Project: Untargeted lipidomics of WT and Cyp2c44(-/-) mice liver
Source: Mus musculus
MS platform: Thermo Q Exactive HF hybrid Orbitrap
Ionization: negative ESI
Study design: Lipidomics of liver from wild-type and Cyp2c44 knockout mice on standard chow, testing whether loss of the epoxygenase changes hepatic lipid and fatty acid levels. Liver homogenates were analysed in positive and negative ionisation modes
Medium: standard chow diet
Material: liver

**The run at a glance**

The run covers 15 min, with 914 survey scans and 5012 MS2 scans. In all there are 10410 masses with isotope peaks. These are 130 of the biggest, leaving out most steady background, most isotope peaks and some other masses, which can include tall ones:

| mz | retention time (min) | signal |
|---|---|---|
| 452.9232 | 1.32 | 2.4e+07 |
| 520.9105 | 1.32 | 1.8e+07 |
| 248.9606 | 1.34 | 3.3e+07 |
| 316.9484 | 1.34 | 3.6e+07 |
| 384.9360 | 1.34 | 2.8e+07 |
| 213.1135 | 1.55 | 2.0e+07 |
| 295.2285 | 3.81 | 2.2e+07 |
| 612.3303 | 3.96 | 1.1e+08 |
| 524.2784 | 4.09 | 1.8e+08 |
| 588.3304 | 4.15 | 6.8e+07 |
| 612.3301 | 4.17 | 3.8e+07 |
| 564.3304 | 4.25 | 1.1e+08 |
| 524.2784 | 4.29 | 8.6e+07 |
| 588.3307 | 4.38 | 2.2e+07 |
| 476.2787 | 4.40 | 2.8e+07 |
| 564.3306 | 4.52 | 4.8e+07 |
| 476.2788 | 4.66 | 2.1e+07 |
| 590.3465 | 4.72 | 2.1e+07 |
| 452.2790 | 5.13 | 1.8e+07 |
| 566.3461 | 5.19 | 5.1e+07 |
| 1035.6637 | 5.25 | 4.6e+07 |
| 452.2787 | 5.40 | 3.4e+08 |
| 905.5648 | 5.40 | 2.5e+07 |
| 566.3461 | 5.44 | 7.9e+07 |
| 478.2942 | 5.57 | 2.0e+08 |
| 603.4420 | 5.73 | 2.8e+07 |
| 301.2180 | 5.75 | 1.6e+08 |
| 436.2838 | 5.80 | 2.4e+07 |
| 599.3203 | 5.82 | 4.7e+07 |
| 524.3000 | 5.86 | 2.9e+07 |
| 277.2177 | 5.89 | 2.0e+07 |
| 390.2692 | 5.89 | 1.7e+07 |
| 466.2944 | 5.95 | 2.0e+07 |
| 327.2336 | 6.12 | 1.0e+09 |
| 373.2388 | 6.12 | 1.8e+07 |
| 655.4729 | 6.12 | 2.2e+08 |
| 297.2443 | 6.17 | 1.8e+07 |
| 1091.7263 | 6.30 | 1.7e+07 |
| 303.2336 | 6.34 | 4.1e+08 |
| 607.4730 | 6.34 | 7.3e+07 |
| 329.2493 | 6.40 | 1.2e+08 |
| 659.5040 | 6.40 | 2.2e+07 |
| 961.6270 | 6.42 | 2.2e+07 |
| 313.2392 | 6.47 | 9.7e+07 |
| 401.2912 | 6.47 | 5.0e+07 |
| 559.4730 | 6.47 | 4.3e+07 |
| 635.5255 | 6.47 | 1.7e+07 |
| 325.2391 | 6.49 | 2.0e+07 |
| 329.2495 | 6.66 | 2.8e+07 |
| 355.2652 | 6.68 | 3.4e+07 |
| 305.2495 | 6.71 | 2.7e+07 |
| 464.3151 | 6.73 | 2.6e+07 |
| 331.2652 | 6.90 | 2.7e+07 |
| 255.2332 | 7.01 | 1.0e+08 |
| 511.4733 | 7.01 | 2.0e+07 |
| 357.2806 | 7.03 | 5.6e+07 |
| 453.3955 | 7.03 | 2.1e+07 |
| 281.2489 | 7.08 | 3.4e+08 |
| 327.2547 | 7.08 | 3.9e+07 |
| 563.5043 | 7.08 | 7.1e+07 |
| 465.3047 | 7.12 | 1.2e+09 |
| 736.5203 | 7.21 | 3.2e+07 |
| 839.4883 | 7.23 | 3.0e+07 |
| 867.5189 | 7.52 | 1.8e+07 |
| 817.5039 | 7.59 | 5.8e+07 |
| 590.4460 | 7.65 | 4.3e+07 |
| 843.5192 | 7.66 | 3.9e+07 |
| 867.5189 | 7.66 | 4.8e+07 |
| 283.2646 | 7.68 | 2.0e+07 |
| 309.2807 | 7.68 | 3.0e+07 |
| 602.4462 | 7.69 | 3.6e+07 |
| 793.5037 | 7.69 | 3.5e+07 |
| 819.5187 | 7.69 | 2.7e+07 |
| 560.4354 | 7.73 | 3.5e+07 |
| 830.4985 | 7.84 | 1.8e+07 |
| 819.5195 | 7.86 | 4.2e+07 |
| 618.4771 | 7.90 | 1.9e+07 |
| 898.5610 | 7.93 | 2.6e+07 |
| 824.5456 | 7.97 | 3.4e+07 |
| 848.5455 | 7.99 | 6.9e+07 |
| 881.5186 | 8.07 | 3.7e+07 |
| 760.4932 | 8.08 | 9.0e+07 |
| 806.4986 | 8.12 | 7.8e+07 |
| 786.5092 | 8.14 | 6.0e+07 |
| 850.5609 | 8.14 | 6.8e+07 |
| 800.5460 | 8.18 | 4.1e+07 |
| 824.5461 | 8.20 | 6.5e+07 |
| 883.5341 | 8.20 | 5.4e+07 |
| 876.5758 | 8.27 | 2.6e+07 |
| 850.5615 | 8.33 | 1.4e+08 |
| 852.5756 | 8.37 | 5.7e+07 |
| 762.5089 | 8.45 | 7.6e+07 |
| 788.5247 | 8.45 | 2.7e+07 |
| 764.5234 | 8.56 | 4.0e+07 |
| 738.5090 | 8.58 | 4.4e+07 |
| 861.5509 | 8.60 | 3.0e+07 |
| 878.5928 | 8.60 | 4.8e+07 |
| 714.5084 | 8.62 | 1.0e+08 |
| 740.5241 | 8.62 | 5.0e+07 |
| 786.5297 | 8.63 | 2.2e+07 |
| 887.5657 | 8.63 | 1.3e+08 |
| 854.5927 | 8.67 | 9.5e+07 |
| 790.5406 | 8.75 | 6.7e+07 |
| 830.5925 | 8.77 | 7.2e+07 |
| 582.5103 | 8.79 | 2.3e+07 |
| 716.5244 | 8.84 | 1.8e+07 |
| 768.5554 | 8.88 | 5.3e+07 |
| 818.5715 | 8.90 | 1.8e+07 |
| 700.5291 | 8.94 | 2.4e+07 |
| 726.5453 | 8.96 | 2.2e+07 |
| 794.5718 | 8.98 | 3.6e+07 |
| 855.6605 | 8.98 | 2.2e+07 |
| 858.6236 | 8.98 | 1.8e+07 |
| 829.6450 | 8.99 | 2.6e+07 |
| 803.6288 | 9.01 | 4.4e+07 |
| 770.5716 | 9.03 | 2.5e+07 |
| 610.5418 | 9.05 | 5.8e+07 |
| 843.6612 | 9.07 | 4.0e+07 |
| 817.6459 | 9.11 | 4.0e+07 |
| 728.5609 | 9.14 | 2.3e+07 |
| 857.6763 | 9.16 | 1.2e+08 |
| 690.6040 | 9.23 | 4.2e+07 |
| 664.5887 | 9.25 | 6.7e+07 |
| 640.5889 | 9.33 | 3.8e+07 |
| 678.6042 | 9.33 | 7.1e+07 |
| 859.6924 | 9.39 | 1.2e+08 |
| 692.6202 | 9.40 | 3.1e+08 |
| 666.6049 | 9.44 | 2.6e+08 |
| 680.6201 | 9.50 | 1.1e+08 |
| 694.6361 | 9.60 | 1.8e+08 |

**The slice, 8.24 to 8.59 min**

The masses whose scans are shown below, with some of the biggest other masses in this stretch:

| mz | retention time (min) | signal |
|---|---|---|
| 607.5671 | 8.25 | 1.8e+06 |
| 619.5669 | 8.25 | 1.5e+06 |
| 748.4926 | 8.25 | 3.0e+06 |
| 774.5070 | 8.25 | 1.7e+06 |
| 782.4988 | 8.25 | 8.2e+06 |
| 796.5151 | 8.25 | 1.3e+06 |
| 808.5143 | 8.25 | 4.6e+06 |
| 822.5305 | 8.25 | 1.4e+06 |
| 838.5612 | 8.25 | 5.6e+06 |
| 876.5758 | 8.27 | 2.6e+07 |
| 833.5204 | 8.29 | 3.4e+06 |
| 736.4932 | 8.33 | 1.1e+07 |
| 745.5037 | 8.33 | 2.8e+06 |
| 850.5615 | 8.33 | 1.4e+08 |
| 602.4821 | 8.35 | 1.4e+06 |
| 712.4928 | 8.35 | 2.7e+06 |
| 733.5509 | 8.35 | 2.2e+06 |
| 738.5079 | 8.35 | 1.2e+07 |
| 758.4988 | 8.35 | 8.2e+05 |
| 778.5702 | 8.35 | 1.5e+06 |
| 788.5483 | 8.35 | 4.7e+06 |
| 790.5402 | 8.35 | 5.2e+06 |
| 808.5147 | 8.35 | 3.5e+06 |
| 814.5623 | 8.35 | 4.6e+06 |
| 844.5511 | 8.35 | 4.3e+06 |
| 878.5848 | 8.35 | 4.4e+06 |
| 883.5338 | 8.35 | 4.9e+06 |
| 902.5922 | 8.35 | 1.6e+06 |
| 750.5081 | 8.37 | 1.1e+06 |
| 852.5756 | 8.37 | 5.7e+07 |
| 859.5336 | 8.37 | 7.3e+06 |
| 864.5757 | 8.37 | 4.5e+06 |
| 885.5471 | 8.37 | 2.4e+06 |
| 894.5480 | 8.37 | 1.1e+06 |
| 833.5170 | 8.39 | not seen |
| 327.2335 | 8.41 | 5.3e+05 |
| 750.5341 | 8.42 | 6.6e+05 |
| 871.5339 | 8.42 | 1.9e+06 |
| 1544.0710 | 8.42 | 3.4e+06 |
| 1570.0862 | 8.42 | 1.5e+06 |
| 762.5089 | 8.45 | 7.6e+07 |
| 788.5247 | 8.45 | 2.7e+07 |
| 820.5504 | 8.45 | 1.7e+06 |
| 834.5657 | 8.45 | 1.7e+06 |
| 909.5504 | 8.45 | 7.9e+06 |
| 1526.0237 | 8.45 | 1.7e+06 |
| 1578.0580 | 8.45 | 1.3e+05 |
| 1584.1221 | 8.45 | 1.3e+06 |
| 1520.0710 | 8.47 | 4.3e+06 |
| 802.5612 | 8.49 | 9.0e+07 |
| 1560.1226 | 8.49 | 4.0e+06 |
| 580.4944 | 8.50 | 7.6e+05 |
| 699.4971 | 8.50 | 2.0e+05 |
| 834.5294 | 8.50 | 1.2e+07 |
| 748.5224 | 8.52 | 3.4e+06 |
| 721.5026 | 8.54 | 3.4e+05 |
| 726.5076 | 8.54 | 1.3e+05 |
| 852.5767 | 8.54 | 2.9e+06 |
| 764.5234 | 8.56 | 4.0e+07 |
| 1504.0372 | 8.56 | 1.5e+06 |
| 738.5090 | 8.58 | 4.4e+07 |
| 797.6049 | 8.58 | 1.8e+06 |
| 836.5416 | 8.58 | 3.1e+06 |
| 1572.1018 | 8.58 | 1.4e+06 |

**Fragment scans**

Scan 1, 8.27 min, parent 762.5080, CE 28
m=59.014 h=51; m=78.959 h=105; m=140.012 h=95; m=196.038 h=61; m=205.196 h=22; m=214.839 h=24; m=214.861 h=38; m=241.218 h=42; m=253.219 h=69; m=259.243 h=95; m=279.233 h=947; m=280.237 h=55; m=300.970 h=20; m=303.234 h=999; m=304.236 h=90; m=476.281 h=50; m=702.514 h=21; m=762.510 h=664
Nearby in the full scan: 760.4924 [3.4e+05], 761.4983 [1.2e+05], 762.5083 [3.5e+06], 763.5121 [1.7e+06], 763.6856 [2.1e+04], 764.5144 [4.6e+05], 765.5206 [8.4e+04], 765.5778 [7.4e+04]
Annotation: [M-H]- of PE 18:2_20:4, C43H74NO8P (rule-based lipid annotation).
Peaks:
- 762.510 = C43H73NO8P- (precursor)
- 303.234 = C20H31O2-
- 279.233 = C18H31O2-
- 259.243 = C19H31-
- 253.219 = C16H29O2-
- 241.218 = C15H29O2-
- 196.038 = C5H11NO5P-
- 140.012 = C2H7NO4P-
- 78.959 = O3P-
- 59.014 = C2H3O2-

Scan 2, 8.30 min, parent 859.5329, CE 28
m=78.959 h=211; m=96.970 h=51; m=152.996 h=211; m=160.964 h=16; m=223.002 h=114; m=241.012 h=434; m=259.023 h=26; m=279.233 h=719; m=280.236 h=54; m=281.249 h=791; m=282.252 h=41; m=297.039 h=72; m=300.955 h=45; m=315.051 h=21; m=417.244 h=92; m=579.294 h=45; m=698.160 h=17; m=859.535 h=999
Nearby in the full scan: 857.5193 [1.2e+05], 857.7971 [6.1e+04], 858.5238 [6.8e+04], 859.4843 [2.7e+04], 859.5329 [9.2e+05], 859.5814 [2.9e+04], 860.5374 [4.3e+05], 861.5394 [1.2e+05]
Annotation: The fragments point to phosphatidylinositol: PI 18:1_18:2, C45H81O13P, [M-H]-.
Peaks:
- 859.535 = C45H80O13P- (precursor)
- 579.294 = C27H48O11P-
- 417.244 = C28H33O3-
- 297.039 = C9H14O9P-
- 281.249 = C18H33O2-
- 279.233 = C18H31O2-
- 241.012 = C6H10O8P-
- 223.002 = C6H8O7P-
- 152.996 = C3H6O5P-
- 96.970 = H2O4P-
- 78.959 = O3P-

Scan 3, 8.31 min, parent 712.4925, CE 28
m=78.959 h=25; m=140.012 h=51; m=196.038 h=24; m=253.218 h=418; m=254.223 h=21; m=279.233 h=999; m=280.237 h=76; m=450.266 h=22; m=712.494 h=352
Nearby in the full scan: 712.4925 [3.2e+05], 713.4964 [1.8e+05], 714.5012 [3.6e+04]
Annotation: Lipid: PE 16:1_18:2 (C39H72NO8P, [M-H]-).
Peaks:
- 712.494 = C39H71NO8P- (precursor)
- 279.233 = C18H31O2-
- 253.218 = C16H29O2-
- 140.012 = C2H7NO4P-

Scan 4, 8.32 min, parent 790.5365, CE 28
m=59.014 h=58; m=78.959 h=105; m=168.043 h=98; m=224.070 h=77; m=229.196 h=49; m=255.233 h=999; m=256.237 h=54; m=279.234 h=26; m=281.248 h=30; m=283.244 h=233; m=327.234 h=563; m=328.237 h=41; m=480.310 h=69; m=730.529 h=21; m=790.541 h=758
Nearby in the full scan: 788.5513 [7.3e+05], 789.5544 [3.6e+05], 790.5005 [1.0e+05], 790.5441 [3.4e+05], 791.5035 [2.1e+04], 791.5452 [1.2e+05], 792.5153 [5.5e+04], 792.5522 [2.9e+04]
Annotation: The ion is C45H77NO8P-. Estimated probability 1.00.
Peaks:
- 790.541 = C45H77NO8P- (precursor)
- 480.310 = C23H47NO7P-
- 327.234 = C22H31O2-
- 283.244 = C21H31-
- 255.233 = C16H31O2-
- 229.196 = C17H25-
- 224.070 = C7H15NO5P-
- 168.043 = C4H11NO4P-
- 78.959 = O3P-
- 59.014 = C2H3O2-

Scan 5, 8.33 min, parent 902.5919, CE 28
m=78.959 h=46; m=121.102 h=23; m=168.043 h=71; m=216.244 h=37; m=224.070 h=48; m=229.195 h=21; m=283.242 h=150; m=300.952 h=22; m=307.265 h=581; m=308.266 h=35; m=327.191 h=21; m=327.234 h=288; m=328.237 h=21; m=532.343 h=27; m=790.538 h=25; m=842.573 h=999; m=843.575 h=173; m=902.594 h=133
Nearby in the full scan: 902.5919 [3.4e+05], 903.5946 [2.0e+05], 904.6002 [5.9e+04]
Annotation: [M+HCOO]- of PC 20:2_22:6, C50H84NO8P (rule-based lipid annotation). Chain lengths come from the fragments; sn-positions and double-bond positions are open.
Peaks:
- 902.594 = C51H85NO10P- (precursor)
- 842.573 = C49H81NO8P- (loss of C2H4O2)
- 327.234 = C22H31O2-
- 307.265 = C20H35O2-
- 224.070 = C7H15NO5P-
- 168.043 = C4H11NO4P-
- 78.959 = O3P-

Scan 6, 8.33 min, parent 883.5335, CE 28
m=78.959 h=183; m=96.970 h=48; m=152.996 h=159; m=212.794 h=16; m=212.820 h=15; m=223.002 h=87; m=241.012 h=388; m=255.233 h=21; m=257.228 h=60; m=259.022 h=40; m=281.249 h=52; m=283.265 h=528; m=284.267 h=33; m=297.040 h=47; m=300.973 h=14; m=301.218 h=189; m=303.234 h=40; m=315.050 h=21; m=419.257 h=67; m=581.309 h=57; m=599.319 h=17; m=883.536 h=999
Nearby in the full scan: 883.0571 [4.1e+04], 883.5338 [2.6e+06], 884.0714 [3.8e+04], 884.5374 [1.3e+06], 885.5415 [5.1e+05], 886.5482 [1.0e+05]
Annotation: The fragments point to phosphatidylinositol: PI 18:0_20:5, C47H81O13P, [M-H]-.
Peaks:
- 883.536 = C47H80O13P- (precursor)
- 581.309 = C27H50O11P-
- 419.257 = C21H40O6P-
- 303.234 = C20H31O2-
- 301.218 = C20H29O2-
- 283.265 = C18H35O2-
- 281.249 = C18H33O2-
- 259.022 = C6H12O9P-
- 257.228 = C19H29-
- 241.012 = C6H10O8P-
- 223.002 = C6H8O7P-
- 152.996 = C3H6O5P-
- 96.970 = H2O4P-
- 78.959 = O3P-

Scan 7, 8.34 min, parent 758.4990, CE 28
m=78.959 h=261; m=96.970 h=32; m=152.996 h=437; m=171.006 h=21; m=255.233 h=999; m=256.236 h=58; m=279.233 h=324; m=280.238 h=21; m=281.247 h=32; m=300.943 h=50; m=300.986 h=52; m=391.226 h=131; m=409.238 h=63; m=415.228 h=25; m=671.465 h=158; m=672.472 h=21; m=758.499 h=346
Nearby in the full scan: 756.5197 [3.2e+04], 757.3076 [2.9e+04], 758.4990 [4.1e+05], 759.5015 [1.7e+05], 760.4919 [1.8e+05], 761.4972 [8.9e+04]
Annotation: Appears at about the same time as scan 3, and the two masses fit one molecule, C39H72NO8P, as [M-H]- there and [M+HCOO]- here. Without that clue: [M-H]- of PS 16:0_18:2, C40H74NO10P (rule-based lipid annotation).
Peaks:
- 758.499 = C40H73NO10P- (precursor)
- 671.465 = C37H68O8P- (loss of C3H5NO2)
- 391.226 = C19H36O6P-
- 279.233 = C18H31O2-
- 255.233 = C16H31O2-
- 152.996 = C3H6O5P-
- 78.959 = O3P-

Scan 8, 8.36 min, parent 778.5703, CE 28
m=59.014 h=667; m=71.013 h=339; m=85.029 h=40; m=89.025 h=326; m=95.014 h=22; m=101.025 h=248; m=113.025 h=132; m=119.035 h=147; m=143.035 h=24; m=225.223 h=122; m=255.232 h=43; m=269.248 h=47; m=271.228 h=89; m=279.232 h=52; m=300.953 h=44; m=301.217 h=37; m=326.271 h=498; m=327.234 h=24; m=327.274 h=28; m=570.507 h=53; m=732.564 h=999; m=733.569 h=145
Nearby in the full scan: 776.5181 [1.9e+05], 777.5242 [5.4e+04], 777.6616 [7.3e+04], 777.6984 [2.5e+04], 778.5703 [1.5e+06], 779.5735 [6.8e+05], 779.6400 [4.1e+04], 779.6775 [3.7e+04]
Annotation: The ion is C41H80NO12-. Estimated probability 0.96.
Peaks:
- 732.564 = C40H78NO10- (loss of CH2O2)
- 326.271 = C19H36NO3-
- 271.228 = C16H31O3-
- 269.248 = C17H33O2-
- 255.232 = C16H31O2-
- 225.223 = C15H29O-
- 119.035 = C4H7O4-
- 113.025 = C5H5O3-
- 101.025 = C4H5O3-
- 89.025 = C3H5O3-
- 85.029 = C4H5O2-
- 71.013 = C3H3O2-
- 59.014 = C2H3O2-

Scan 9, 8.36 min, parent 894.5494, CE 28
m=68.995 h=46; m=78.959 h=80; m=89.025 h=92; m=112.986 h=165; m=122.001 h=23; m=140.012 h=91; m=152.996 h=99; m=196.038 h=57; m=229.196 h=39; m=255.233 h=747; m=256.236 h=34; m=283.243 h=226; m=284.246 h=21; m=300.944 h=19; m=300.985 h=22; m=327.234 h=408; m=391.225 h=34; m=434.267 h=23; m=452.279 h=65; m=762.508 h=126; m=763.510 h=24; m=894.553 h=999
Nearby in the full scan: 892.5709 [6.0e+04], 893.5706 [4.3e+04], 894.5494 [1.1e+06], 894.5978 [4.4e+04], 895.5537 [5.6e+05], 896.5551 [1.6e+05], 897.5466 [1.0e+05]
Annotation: Neutral losses: C5H8O4 to 762.508. Low-mass fragments fit 89.025 C3H5O3-.

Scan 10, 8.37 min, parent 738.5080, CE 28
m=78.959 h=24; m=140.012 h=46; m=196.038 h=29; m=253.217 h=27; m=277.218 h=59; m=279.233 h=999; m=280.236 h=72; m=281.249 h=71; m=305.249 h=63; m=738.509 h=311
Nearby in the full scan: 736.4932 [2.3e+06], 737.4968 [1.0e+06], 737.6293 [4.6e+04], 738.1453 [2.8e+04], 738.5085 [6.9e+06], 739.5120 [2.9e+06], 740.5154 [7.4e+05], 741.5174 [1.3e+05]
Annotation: The fragments point to phosphatidylethanolamine: PE 18:2_18:2, C41H74NO8P, [M-H]-.
Peaks:
- 738.509 = C41H73NO8P- (precursor)
- 305.249 = C20H33O2-
- 281.249 = C18H33O2-
- 279.233 = C18H31O2-
- 277.218 = C18H29O2-
- 140.012 = C2H7NO4P-

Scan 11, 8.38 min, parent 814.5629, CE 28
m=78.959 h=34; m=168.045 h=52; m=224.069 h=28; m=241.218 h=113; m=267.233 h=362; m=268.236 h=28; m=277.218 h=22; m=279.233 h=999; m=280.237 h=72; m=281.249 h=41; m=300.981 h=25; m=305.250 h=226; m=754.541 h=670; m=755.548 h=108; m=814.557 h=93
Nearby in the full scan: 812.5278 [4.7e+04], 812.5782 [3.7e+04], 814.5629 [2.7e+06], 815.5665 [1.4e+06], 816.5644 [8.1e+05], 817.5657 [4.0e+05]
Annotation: Fragments are those of a phosphatidylcholine. Mass fits PC 17:1_18:2, C43H80NO8P, as [M+HCOO]-. Double-bond positions are not determined.
Peaks:
- 814.557 = C44H81NO10P- (precursor)
- 755.548 = C42H78NO8P-•
- 754.541 = C42H77NO8P- (loss of C2H4O2)
- 305.250 = C20H33O2-
- 281.249 = C18H33O2-
- 279.233 = C18H31O2-
- 267.233 = C17H31O2-
- 241.218 = C15H29O2-

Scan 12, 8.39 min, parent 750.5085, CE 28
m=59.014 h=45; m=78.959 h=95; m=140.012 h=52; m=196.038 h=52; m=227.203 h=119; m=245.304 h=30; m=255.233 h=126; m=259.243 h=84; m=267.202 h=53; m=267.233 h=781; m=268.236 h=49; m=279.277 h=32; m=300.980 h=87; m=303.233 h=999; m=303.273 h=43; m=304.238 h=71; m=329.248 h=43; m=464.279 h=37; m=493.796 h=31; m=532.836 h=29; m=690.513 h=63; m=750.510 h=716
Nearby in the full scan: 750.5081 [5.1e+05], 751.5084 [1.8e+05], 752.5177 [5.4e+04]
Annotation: Fragments are those of a phosphatidylethanolamine. Mass fits PE 17:1_20:4, C42H74NO8P, as [M-H]-.
Peaks:
- 750.510 = C42H73NO8P- (precursor)
- 329.248 = C22H33O2-
- 303.233 = C20H31O2-
- 267.233 = C17H31O2-
- 259.243 = C19H31-
- 255.233 = C16H31O2-
- 196.038 = C5H11NO5P-
- 140.012 = C2H7NO4P-
- 78.959 = O3P-
- 59.014 = C2H3O2-

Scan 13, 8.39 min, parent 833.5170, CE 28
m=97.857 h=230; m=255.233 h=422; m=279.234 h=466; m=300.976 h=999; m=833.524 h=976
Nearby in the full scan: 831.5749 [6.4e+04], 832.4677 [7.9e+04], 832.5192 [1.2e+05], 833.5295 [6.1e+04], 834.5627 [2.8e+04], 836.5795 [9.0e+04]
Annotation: Tentatively the lipid PI 34:2 (C43H79O13P, [M-H]-). Estimated probability 0.67.
Peaks:
- 833.524 = C43H78O13P- (precursor)
- 300.976 = C10H6O9P-
- 279.234 = C18H31O2-
- 255.233 = C16H31O2-

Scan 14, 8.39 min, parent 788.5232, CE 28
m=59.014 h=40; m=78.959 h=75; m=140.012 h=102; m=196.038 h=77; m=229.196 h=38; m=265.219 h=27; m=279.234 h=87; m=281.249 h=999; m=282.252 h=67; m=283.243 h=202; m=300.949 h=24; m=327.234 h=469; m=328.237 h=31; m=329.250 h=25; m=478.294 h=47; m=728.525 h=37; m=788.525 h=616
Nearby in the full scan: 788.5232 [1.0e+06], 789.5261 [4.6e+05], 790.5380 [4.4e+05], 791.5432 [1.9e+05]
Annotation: The fragments point to phosphatidylethanolamine: PE 18:1_22:6, C45H76NO8P, [M-H]-.
Peaks:
- 788.525 = C45H75NO8P- (precursor)
- 478.294 = C23H45NO7P-
- 327.234 = C22H31O2-
- 283.243 = C21H31-
- 281.249 = C18H33O2-
- 279.234 = C18H31O2-
- 196.038 = C5H11NO5P-
- 140.012 = C2H7NO4P-
- 78.959 = O3P-
- 59.014 = C2H3O2-

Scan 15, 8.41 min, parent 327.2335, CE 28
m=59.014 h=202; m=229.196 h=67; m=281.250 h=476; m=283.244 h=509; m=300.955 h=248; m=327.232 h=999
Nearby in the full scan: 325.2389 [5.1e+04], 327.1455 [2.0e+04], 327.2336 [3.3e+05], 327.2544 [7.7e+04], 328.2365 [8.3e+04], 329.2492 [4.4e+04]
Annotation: The ion is C22H31O2-. Possibly formed in the source. Estimated probability 0.99.
Peaks:
- 327.232 = C22H31O2- (precursor)
- 283.244 = C21H31- (loss of CO2)
- 229.196 = C17H25- (loss of C5H6O2)
- 59.014 = C2H3O2-

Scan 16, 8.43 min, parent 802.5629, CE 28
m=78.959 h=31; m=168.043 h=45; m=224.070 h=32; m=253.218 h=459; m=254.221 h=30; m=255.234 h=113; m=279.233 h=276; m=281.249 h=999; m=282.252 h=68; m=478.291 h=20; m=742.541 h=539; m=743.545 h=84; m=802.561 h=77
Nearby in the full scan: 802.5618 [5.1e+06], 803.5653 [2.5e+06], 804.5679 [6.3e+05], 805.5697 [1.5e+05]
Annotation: Fragments are those of a phosphatidylcholine. Mass fits PC 16:1_18:1, C42H80NO8P, as [M+HCOO]-.
Peaks:
- 802.561 = C43H81NO10P- (precursor)
- 742.541 = C41H77NO8P- (loss of C2H4O2)
- 281.249 = C18H33O2-
- 279.233 = C18H31O2-
- 255.234 = C16H31O2-
- 253.218 = C16H29O2-
- 168.043 = C4H11NO4P-

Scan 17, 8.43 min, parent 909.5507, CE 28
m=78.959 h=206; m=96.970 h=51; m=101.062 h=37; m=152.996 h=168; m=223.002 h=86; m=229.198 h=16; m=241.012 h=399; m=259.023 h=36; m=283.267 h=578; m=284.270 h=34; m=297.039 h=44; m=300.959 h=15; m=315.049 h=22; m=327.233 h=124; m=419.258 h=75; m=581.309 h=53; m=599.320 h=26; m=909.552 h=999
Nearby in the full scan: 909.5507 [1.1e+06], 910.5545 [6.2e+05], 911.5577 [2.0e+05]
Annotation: [M-H]- of PI 18:0_22:6, C49H83O13P (rule-based lipid annotation).
Peaks:
- 909.552 = C49H82O13P- (precursor)
- 599.320 = C27H52O12P-
- 581.309 = C27H50O11P-
- 419.258 = C21H40O6P-
- 327.233 = C22H31O2-
- 297.039 = C9H14O9P-
- 259.023 = C6H12O9P-
- 241.012 = C6H10O8P-
- 223.002 = C6H8O7P-
- 152.996 = C3H6O5P-
- 96.970 = H2O4P-
- 78.959 = O3P-

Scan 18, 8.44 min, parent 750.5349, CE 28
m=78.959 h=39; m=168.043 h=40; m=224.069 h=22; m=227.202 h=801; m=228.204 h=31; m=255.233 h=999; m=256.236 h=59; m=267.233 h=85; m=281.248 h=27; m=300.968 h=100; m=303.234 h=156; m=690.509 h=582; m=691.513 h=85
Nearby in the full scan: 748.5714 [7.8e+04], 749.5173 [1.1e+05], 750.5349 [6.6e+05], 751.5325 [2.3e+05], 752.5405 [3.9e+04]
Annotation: C39H77NO10P-; most likely C38H76NO8P as [M+HCOO]-. No structure assigned. Estimated probability 0.96.
Peaks:
- 690.509 = C37H73NO8P- (loss of C2H4O2)
- 303.234 = C20H31O2-
- 267.233 = C17H31O2-
- 255.233 = C16H31O2-
- 227.202 = C14H27O2-

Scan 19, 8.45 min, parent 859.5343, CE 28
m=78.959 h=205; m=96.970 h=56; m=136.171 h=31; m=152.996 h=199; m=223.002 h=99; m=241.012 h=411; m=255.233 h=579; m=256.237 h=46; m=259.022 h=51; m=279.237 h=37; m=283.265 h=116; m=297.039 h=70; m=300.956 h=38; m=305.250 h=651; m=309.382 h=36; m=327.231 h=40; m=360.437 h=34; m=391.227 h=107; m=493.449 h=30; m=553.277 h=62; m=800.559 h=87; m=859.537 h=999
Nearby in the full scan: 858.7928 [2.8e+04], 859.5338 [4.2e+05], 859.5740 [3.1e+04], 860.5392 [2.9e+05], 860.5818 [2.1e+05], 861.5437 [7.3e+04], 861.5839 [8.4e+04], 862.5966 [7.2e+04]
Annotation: [M-H]- of PI 16:0_20:3, C45H81O13P (rule-based lipid annotation).
Peaks:
- 859.537 = C45H80O13P- (precursor)
- 553.277 = C25H46O11P-
- 327.231 = C15H36O5P-
- 305.250 = C20H33O2-
- 297.039 = C9H14O9P-
- 283.265 = C18H35O2-
- 259.022 = C6H12O9P-
- 255.233 = C16H31O2-
- 241.012 = C6H10O8P-
- 223.002 = C6H8O7P-
- 152.996 = C3H6O5P-
- 96.970 = H2O4P-
- 78.959 = O3P-

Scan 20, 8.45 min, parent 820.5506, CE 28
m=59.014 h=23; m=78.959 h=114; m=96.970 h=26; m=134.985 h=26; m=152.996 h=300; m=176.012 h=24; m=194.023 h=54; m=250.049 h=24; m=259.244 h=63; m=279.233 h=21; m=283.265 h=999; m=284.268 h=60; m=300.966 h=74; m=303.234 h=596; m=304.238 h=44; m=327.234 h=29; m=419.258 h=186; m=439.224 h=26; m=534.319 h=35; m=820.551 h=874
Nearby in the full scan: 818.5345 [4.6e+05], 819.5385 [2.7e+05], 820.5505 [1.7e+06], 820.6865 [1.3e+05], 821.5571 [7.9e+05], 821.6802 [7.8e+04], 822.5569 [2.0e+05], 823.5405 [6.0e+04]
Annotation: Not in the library, but it fragments like *NCCOP(=O)(O)OCC(O)CO* with * = 2 chains, 38:6 in total offset by +58.0419 = +C3H6O. That gives C46H80NO9P ([M-H]-). Treat the relationship as a lead only.
Peaks:
- 820.551 = C46H79NO9P- (precursor)
- 534.319 = C26H49NO8P-
- 303.234 = C20H31O2-
- 283.265 = C18H35O2-
- 259.244 = C19H31-
- 250.049 = C8H13NO6P-
- 194.023 = C5H9NO5P-
- 152.996 = C3H6O5P-
- 78.959 = O3P-

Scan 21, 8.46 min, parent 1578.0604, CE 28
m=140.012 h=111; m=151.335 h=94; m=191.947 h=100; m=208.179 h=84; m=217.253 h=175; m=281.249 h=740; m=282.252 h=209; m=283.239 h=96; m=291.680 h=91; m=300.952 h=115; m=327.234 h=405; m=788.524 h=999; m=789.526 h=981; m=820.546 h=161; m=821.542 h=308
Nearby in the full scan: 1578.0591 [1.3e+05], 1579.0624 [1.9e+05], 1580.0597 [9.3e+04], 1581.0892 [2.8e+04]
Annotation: Comes out with scan 14, and together they fit one molecule, C45H76NO8P, as [M-H]- there and [2M-H]- here. That would make the ion C90H151N2O16P2-.

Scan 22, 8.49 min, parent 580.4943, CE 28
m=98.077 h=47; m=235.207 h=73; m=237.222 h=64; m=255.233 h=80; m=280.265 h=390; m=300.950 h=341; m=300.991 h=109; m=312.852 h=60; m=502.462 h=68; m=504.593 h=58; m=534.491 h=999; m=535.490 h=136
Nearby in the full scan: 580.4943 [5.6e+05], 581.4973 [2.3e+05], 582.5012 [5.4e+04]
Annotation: The ion is C35H66NO5-. Estimated probability 1.00.
Peaks:
- 534.491 = C34H64NO3- (loss of CH2O2)
- 280.265 = C18H34NO-
- 255.233 = C16H31O2-
- 235.207 = C16H27O-

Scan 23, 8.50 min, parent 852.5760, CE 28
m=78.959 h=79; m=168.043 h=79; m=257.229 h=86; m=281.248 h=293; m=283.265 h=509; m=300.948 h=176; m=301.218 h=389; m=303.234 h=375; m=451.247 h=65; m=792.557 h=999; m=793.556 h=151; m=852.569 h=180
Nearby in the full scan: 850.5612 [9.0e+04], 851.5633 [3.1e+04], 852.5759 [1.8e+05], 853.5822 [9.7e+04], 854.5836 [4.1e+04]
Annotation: phosphatidylcholine; PC 38:5; C46H82NO8P; [M+HCOO]-.
Peaks:
- 852.569 = C47H83NO10P- (precursor)
- 792.557 = C45H79NO8P- (loss of C2H4O2)
- 451.247 = C21H40O8P-
- 303.234 = C20H31O2-
- 301.218 = C20H29O2-
- 283.265 = C18H35O2-
- 281.248 = C18H33O2-
- 168.043 = C4H11NO4P-
- 78.959 = O3P-

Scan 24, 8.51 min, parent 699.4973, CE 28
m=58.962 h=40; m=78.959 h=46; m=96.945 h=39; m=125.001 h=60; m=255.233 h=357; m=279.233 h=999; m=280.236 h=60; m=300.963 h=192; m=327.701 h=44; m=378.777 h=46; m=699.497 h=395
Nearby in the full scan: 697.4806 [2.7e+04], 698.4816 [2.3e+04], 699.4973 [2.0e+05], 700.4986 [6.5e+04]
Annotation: C39H72O8P-; most likely C39H73O8P as [M-H]-. No structure assigned. Estimated probability 0.97. Likely class: Glycerophospholipids.
Peaks:
- 699.497 = C39H72O8P- (precursor)
- 279.233 = C18H31O2-
- 255.233 = C16H31O2-
- 125.001 = C2H6O4P-
- 78.959 = O3P-

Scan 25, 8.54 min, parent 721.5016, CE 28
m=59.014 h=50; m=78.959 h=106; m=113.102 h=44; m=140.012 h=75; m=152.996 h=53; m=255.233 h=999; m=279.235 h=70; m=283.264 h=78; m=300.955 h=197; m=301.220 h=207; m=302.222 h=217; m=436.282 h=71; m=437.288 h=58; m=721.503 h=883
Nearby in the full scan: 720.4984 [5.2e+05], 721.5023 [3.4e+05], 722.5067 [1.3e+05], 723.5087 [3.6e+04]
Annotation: Fragments are those of a phosphatidylglycerol (or its isomer BMP). Mass fits PG 16:0_16:0, C38H75O10P, as [M-H]-.
Peaks:
- 721.503 = C38H74O10P- (precursor)
- 283.264 = C18H35O2-
- 255.233 = C16H31O2-
- 152.996 = C3H6O5P-
- 78.959 = O3P-
- 59.014 = C2H3O2-

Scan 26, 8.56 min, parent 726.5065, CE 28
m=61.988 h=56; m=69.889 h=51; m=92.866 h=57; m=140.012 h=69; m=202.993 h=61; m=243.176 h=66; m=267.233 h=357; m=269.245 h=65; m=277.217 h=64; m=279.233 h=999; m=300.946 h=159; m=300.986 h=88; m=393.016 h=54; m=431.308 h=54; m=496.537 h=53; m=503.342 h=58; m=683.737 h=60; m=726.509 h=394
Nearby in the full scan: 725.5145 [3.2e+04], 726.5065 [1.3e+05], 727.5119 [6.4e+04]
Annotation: Fragments are those of a phosphatidylethanolamine. Mass fits PE 17:1_18:2, C40H74NO8P, as [M-H]-.
Peaks:
- 726.509 = C40H73NO8P- (precursor)
- 279.233 = C18H31O2-
- 277.217 = C18H29O2-
- 267.233 = C17H31O2-
- 243.176 = C17H23O-
- 140.012 = C2H7NO4P-

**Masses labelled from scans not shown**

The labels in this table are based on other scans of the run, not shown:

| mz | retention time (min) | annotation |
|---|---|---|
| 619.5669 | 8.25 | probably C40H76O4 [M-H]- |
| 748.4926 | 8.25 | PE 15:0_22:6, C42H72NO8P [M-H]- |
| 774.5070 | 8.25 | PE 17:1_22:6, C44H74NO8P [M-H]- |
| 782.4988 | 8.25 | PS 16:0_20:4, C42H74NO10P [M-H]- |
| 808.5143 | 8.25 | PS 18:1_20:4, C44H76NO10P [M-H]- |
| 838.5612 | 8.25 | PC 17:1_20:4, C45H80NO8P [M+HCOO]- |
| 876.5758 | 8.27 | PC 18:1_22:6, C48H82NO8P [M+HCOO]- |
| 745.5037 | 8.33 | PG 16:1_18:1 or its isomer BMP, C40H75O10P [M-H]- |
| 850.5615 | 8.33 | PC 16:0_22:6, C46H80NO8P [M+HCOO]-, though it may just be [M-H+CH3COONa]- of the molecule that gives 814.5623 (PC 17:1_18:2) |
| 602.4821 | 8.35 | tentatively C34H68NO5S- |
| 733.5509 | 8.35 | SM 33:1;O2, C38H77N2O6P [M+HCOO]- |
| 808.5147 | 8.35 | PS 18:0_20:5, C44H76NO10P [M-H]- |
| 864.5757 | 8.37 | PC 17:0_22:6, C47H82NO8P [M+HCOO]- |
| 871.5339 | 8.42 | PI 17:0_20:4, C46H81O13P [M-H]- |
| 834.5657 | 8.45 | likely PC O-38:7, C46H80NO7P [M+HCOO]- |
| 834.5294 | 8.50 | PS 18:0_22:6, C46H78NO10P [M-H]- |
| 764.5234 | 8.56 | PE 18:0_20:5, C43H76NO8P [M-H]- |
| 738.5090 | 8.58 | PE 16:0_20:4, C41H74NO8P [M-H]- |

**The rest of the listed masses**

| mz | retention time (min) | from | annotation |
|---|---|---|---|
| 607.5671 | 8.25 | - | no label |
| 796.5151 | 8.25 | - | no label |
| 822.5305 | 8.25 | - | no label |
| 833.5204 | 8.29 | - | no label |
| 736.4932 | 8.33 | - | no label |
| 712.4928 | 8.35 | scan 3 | PE 16:1_18:2, C39H72NO8P [M-H]- |
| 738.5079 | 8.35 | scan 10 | PE 18:2_18:2, C41H74NO8P [M-H]- |
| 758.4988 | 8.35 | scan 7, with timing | PS 16:0_18:2, C40H74NO10P [M-H]-, though it may just be [M+HCOO]- of the molecule that gives 712.4928 (PE 16:1_18:2) |
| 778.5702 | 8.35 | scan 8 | C41H80NO12- |
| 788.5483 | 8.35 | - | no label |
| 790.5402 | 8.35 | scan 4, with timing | C45H77NO8P-, though it may just be [M+Na-2H]- of the molecule that gives 814.5623 (PC 17:1_18:2) |
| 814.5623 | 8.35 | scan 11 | PC 17:1_18:2, C43H80NO8P [M+HCOO]- |
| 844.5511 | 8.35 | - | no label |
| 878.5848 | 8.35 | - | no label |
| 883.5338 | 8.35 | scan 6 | PI 18:0_20:5, C47H81O13P [M-H]- |
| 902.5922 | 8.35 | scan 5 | PC 20:2_22:6, C50H84NO8P [M+HCOO]- |
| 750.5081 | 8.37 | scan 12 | PE 17:1_20:4, C42H74NO8P [M-H]- |
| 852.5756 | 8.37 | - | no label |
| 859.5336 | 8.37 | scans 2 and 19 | PI 18:1_18:2, C45H81O13P [M-H]- |
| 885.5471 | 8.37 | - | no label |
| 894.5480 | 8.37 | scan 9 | no label |
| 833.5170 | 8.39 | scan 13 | tentatively PI 34:2, C43H79O13P [M-H]- (not in the survey scan, so doubtful) |
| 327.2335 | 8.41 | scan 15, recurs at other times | C22H31O2- (perhaps background, or a peak's tail) |
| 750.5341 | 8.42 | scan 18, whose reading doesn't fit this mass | no label |
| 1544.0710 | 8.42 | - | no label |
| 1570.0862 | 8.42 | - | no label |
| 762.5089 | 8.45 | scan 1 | PE 18:2_20:4, C43H74NO8P [M-H]- |
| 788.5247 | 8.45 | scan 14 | PE 18:1_22:6, C45H76NO8P [M-H]- |
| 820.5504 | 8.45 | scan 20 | probably C46H80NO9P [M-H]- |
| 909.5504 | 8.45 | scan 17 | PI 18:0_22:6, C49H83O13P [M-H]- |
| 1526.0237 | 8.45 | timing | probably [2M-H]- of the molecule that gives 762.5089 (PE 18:2_20:4) |
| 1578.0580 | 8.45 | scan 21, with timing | probably [2M-H]- of the molecule that gives 788.5247 (PE 18:1_22:6) |
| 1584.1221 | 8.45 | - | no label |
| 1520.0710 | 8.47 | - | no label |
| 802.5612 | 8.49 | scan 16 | PC 16:1_18:1, C42H80NO8P [M+HCOO]- |
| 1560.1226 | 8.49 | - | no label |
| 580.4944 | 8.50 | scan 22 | C35H66NO5- |
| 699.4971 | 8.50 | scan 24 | probably C39H73O8P [M-H]- |
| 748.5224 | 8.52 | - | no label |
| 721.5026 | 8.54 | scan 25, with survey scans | probably an isotope peak of 720.4986, and not the ion that its scan alone suggests |
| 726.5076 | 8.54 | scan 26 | PE 17:1_18:2, C40H74NO8P [M-H]- |
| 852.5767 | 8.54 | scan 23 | PC 38:5, C46H82NO8P [M+HCOO]- |
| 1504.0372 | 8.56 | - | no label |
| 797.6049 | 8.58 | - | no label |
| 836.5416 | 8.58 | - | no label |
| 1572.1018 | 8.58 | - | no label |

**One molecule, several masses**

- At 8.45 min, 2 masses probably come from one molecule, PE 18:2_20:4 (C43H74NO8P): 762.5089 [M-H]- and 1526.0237 [2M-H]-.
- At 8.45 min, 2 masses probably come from one molecule, PE 18:1_22:6 (C45H76NO8P): 788.5247 [M-H]- and 1578.0580 [2M-H]-.